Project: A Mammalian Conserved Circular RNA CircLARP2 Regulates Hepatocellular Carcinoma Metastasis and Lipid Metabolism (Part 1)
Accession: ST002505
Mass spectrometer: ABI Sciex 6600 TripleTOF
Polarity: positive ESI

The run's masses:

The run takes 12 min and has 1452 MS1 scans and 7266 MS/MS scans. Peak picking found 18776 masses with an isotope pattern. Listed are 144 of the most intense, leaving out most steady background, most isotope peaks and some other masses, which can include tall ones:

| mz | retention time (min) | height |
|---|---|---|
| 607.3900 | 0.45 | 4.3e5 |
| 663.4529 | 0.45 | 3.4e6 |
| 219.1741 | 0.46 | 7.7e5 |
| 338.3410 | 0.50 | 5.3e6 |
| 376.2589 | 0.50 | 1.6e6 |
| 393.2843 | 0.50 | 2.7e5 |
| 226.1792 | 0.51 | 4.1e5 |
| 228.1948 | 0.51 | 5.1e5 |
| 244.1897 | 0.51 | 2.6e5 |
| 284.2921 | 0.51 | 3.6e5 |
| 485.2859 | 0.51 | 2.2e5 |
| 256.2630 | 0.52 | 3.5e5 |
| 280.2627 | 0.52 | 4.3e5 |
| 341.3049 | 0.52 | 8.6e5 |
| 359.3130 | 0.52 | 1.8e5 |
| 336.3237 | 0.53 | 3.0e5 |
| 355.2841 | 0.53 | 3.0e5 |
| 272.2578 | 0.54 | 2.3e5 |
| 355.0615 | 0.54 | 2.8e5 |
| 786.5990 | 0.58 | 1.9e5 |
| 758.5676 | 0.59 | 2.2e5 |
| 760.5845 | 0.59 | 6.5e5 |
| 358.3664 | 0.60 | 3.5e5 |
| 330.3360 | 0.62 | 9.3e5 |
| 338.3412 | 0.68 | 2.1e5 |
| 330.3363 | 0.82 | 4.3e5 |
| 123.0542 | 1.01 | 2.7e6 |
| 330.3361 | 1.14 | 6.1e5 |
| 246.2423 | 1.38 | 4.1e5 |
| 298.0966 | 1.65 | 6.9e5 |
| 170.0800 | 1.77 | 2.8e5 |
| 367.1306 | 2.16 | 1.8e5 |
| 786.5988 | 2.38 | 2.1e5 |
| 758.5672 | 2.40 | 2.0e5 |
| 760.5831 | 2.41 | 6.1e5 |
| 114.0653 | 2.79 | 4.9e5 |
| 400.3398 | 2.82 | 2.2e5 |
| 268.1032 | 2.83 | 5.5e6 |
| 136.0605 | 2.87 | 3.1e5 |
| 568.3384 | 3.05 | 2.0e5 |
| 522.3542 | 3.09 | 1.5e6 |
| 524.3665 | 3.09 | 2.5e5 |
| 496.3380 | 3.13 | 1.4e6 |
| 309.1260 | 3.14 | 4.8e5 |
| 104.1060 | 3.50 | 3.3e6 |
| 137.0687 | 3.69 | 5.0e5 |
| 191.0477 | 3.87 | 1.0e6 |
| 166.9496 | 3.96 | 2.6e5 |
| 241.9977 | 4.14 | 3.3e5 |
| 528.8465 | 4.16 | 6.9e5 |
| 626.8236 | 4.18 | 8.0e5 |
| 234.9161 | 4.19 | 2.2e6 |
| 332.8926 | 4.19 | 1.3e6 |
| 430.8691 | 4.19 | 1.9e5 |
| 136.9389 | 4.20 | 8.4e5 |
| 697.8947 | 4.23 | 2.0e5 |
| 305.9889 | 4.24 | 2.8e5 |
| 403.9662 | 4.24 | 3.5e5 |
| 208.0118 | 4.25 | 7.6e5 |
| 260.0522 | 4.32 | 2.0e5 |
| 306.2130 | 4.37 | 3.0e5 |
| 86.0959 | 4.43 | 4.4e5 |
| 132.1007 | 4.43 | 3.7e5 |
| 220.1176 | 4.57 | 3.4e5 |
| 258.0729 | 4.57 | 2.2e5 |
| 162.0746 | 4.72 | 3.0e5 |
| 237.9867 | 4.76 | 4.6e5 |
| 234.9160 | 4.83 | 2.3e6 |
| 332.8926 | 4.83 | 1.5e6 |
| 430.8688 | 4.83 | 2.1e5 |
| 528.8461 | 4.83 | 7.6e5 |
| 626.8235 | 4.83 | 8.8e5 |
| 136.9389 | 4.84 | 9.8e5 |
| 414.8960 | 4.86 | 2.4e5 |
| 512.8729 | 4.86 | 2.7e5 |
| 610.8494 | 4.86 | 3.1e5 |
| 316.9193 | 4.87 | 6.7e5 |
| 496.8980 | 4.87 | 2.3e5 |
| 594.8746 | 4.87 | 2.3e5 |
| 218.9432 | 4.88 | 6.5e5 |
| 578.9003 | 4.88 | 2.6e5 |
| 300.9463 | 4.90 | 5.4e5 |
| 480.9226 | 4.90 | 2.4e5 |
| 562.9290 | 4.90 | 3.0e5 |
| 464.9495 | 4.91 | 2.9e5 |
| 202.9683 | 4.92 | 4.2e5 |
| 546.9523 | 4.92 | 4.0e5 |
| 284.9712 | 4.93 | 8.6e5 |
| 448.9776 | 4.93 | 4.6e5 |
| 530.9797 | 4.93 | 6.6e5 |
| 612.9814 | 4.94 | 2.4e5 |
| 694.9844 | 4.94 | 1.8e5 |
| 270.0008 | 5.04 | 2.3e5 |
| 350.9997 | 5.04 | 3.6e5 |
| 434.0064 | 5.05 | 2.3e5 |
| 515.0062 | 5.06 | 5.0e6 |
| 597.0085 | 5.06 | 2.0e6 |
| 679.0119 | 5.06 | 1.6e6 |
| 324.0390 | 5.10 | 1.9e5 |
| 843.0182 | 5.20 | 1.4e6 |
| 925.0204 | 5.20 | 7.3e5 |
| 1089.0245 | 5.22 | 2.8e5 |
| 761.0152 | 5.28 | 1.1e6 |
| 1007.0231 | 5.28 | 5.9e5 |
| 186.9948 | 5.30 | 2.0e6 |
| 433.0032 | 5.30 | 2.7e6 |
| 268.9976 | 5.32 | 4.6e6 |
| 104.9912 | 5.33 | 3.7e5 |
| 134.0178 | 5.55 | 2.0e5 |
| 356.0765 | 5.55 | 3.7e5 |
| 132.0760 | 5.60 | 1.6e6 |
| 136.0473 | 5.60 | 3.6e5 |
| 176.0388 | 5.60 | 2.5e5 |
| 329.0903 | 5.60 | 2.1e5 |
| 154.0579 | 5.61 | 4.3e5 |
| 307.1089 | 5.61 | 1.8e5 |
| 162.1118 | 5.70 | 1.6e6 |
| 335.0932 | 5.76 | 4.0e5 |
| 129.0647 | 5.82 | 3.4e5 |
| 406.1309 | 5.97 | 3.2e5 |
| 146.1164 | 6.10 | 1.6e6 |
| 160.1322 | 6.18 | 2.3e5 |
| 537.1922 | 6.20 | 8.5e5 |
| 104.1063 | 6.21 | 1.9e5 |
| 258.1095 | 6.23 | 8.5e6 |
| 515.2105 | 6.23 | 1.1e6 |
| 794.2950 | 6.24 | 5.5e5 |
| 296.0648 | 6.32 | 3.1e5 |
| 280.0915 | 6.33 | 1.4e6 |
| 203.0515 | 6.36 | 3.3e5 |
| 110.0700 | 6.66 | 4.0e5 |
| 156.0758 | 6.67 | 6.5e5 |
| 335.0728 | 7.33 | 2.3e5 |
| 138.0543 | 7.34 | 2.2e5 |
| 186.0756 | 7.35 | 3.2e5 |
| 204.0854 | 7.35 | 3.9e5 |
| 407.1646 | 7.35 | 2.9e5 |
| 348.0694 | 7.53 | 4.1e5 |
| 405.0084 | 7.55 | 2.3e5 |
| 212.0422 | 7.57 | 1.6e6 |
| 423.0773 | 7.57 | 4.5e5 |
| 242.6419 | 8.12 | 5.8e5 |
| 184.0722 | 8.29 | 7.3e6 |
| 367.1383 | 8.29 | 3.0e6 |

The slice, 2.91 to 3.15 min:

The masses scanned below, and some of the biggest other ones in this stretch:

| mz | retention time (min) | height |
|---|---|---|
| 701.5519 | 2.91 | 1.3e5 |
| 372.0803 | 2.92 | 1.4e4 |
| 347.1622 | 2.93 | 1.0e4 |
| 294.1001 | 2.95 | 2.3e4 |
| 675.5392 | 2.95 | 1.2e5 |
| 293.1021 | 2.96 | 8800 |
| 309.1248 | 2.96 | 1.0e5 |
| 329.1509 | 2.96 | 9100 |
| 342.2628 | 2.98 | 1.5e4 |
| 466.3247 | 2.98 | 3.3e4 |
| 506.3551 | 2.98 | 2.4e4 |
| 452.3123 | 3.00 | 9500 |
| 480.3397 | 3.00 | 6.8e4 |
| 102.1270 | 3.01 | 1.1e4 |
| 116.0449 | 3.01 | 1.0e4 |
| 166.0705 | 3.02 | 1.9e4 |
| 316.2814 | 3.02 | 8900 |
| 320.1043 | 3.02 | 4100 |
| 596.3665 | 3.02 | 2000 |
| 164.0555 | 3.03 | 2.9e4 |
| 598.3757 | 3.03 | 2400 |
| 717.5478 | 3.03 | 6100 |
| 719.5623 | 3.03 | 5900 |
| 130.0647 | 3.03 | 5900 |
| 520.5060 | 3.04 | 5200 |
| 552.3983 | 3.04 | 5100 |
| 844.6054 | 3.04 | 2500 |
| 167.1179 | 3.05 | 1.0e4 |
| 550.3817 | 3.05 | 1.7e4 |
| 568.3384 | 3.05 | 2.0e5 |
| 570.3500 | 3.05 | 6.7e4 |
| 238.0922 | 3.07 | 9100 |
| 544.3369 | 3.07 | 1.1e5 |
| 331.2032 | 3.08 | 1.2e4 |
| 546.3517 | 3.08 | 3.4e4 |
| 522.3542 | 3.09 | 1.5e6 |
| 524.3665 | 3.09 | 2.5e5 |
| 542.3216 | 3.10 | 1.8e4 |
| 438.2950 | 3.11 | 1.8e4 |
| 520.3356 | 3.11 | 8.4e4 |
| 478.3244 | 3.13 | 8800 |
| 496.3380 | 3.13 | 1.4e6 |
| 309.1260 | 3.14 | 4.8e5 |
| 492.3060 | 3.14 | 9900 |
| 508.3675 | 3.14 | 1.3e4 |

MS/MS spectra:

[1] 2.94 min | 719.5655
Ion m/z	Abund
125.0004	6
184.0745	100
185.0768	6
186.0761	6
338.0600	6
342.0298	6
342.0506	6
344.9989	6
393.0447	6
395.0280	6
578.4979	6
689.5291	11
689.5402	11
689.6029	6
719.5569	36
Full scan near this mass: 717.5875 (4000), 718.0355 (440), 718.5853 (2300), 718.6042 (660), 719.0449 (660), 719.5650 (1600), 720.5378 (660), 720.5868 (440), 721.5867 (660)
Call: Likely formula C39H79N2O7P ([M+H]+, ion C39H80N2O7P+). (p = 0.86).
Peaks: 125.0004 = C2H6O4P+

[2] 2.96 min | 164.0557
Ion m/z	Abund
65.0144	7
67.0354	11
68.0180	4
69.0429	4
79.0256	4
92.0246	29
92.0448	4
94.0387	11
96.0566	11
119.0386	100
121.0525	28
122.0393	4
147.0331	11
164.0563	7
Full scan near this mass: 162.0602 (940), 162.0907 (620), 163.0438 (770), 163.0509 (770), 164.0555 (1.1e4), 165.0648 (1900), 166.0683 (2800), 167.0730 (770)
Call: Best ion formula, uncertain: C6H6N5O+. A better scan would help confirm this. Some main peaks are unassigned, so the spectrum may be mixed.

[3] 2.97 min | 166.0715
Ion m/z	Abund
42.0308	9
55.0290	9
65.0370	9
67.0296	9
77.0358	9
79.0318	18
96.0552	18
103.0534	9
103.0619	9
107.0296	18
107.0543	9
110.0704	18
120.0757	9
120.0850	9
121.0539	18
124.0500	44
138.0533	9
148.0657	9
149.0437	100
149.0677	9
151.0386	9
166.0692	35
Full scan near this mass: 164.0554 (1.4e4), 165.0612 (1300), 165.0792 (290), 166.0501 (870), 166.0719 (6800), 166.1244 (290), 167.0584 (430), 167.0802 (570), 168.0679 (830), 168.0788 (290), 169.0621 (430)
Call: Likely formula C6H7N5O ([M+H]+, ion C6H8N5O+).

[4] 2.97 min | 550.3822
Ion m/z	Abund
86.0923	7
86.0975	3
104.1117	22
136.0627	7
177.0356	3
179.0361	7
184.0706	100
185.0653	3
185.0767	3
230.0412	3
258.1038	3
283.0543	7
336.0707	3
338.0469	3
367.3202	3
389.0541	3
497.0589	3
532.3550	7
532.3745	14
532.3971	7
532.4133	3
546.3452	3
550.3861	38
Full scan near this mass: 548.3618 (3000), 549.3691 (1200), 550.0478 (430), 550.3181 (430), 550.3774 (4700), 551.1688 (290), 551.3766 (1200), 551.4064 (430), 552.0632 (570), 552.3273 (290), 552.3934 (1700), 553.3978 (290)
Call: Composition C28H57NO7P+; not identified further. A better scan would help confirm this.

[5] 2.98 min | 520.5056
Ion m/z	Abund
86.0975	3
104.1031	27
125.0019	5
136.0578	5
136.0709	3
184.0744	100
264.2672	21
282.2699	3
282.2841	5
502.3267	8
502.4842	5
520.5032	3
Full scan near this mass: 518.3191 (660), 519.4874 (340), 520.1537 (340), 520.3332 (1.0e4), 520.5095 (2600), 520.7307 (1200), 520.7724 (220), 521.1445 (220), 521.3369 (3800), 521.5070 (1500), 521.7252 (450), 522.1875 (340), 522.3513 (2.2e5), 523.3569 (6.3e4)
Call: Candidate ion formulas, none certain: C34H66NO2+, score 0.34. The spectrum may be mixed.

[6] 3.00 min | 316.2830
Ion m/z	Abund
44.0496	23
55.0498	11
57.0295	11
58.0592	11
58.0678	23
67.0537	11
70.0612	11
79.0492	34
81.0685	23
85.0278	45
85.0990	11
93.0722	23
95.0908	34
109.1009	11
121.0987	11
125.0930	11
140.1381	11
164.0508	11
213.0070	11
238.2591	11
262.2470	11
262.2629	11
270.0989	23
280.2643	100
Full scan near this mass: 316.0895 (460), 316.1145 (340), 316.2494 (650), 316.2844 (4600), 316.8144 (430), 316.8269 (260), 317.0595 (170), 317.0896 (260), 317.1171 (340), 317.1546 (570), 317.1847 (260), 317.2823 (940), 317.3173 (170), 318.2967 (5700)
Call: Best ion formula, uncertain: C18H38NO3+.

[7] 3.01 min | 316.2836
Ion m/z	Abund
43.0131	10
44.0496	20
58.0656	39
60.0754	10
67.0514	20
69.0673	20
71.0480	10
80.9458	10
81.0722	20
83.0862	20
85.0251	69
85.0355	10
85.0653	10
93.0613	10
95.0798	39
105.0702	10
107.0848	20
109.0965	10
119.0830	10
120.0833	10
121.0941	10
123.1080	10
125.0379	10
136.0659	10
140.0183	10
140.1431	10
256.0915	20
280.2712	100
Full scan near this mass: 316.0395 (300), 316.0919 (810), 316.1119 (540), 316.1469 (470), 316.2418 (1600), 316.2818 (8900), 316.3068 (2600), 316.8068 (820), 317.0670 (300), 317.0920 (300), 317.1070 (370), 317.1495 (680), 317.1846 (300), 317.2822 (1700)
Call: Best ion formula, uncertain: C18H38NO3+. Some main peaks are unassigned, so the spectrum may be mixed.

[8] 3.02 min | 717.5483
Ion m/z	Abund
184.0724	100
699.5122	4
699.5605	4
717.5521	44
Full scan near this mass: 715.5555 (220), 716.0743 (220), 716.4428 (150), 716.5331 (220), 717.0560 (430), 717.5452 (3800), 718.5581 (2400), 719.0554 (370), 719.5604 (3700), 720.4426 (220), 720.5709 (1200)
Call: Best ion formula, uncertain: C39H78N2O7P+. (p = 0.59).
Peaks: 717.5521 = precursor; 184.0724 = C5H15NO4P+

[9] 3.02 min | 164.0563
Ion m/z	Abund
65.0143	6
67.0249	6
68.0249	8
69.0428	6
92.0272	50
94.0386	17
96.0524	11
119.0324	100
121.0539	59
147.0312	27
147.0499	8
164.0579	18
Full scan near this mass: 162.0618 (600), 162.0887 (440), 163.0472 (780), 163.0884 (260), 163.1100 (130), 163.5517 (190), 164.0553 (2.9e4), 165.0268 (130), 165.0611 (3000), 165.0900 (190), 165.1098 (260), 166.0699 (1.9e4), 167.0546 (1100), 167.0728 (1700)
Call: Composition C6H6N5O+; not identified further. A better scan would help confirm this. Some main peaks are unassigned, so the spectrum may be mixed.

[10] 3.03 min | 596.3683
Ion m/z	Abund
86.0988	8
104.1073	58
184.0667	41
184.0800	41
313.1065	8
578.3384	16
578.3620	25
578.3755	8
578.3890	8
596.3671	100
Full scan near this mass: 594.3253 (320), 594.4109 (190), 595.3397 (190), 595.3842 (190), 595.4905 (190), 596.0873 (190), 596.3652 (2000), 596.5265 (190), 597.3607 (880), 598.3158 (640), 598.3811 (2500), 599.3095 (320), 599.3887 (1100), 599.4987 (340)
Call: Composition C32H55NO7P+; not identified further. A better scan would help confirm this.

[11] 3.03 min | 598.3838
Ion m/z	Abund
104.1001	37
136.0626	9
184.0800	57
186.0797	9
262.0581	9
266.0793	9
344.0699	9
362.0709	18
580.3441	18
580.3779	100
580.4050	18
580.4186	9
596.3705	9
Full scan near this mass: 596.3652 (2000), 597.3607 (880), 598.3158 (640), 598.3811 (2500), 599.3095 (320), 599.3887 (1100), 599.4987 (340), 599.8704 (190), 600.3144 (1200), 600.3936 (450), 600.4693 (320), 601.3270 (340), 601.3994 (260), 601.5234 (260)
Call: Best ion formula, uncertain: C32H57NO7P+. A better scan would help confirm this.

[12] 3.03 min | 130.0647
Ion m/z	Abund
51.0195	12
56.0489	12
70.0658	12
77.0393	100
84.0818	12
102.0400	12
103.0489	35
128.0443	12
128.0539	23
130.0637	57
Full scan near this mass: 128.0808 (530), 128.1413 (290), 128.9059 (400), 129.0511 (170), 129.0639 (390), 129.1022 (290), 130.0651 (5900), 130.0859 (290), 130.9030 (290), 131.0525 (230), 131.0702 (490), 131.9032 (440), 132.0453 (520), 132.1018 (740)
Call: Composition C9H8N+; not identified further. Possibly formed in the source.

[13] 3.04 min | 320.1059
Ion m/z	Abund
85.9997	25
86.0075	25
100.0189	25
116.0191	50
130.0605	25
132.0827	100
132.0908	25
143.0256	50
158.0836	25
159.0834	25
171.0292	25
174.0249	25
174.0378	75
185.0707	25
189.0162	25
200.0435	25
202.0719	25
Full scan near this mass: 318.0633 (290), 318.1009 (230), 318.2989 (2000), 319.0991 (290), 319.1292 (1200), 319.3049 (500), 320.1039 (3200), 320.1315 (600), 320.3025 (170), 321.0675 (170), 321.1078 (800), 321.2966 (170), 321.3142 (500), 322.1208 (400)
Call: Likely formula C15H17N3O3S ([M+H]+, ion C15H18N3O3S+). A better scan would help confirm this. (p = 0.80).
Possible structures for C15H17N3O3S [M+H]+ (probability): O=C(O)CNC(=O)C1CSC(Cc2c[nH]c3ccccc23)N1 (in silico), p=18%; not listed, p=82%
Peaks: 200.0435 = C10H6N3O2+; 185.0707 = C11H9N2O+; 174.0378 = C10H8NS+; 130.0605 = C4H8N3O2+

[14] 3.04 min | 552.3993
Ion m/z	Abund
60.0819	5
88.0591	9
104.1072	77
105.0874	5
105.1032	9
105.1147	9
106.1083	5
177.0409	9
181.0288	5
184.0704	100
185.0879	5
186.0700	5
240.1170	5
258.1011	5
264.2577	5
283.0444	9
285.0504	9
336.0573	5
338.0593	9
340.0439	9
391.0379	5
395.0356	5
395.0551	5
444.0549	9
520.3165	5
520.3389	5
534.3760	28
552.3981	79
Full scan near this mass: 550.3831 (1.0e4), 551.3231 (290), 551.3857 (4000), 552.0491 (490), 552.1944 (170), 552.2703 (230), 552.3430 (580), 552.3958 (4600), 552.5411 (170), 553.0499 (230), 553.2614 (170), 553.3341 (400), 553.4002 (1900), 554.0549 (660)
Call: Likely formula C28H58NO7P ([M+H]+, ion C28H59NO7P+).

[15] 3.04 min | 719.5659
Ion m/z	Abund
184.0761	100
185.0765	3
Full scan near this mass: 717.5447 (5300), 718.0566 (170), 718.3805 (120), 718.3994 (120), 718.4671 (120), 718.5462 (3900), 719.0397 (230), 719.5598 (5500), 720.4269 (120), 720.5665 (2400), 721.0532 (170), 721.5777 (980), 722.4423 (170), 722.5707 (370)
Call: Likely formula C39H79N2O7P ([M+H]+, ion C39H80N2O7P+). (p = 0.91).
Peaks: 184.0761 = C12H10NO+

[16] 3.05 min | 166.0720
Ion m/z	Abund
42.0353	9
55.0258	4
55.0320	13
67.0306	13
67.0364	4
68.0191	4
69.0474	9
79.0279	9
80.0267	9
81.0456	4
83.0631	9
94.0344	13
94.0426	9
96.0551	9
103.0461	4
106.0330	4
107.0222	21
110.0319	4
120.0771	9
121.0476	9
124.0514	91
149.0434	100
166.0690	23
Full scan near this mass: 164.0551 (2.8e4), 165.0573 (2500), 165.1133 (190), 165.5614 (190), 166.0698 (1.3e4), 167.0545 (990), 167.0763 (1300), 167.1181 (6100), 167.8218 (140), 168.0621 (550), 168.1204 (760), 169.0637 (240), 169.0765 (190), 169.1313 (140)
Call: [M+H]+ of 7-MeG (C6H7N5O); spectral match. Cn1cnc2[nH]c(=N)nc(O)c21.
Peaks: 124.0514 = C5H6N3O+ (CH2N2 lost); 96.0551 = C4H6N3+ (C2H2N2O lost); 79.0279 = C4H3N2+ (C2H5N3O lost); 42.0353 = C2H4N+

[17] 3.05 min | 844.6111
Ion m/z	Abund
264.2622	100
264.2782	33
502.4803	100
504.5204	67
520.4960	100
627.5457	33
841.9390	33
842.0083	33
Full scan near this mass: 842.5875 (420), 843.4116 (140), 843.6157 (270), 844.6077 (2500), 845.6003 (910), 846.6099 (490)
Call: Best ion formula, uncertain: C46H86NO12+.

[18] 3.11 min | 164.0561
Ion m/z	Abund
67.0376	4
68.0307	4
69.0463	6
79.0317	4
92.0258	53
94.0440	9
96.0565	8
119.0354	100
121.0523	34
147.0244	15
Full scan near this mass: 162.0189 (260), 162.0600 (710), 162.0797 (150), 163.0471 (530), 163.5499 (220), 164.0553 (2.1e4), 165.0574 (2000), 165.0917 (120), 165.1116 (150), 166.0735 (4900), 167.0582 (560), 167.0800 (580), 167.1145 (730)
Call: Best ion formula, uncertain: C6H6N5O+. A better scan would help confirm this.

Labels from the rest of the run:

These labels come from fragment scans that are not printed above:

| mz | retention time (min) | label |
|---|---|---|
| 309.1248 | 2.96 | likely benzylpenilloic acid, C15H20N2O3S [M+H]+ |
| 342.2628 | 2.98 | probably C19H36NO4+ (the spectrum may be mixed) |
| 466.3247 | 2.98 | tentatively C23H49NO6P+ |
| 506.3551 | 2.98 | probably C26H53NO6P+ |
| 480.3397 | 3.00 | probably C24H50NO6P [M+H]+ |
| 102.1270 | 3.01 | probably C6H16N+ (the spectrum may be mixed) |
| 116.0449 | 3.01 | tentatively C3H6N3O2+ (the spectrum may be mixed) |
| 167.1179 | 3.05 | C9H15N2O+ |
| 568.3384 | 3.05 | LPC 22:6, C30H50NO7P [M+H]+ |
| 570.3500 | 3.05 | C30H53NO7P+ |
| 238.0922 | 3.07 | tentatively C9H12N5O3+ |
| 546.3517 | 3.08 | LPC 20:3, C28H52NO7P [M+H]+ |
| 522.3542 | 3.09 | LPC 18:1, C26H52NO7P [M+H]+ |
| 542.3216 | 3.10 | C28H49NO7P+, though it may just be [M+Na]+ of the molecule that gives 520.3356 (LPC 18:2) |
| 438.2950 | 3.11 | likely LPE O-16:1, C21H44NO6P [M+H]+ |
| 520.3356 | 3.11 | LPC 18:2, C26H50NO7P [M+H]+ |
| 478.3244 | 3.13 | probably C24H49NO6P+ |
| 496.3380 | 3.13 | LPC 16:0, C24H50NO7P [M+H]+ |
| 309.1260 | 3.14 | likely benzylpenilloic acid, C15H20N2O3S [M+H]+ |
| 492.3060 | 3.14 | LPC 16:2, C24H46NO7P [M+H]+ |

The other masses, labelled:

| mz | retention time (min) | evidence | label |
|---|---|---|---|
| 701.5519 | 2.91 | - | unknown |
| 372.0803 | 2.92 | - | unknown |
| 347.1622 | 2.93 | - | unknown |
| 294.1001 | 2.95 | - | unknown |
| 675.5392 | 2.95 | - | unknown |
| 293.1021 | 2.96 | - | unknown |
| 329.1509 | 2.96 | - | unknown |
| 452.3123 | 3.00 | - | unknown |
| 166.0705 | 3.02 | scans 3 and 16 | putatively 7-MeG, C6H7N5O [M+H]+ |
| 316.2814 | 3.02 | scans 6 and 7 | tentatively C18H38NO3+ |
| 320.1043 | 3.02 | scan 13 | probably C15H17N3O3S [M+H]+ |
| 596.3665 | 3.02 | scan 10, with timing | probably C32H55NO7P+, though it may just be [M+2Na-H]+ of the molecule that gives 552.3983 (C28H58NO7P) |
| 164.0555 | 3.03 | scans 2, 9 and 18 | tentatively C6H6N5O+ (the spectrum may be mixed) |
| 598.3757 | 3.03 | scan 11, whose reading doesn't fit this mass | unknown |
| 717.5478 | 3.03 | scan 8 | tentatively C39H78N2O7P+ |
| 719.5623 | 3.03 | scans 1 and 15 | probably C39H79N2O7P [M+H]+ |
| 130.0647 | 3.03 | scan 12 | probably C9H8N+ |
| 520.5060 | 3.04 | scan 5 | unknown |
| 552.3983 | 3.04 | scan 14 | probably C28H58NO7P [M+H]+ |
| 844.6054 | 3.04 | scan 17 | tentatively C46H86NO12+ |
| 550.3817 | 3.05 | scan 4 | probably C28H57NO7P+ |
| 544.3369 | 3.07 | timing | probably [M+Na]+ of the molecule that gives 522.3542 (LPC 18:1) |
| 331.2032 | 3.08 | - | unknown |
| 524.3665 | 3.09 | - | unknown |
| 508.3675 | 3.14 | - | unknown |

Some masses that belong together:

- At 3.09 min, 2 masses probably come from one molecule, LPC 18:1 (C26H52NO7P): 522.3542 [M+H]+ and 544.3369 [M+Na]+.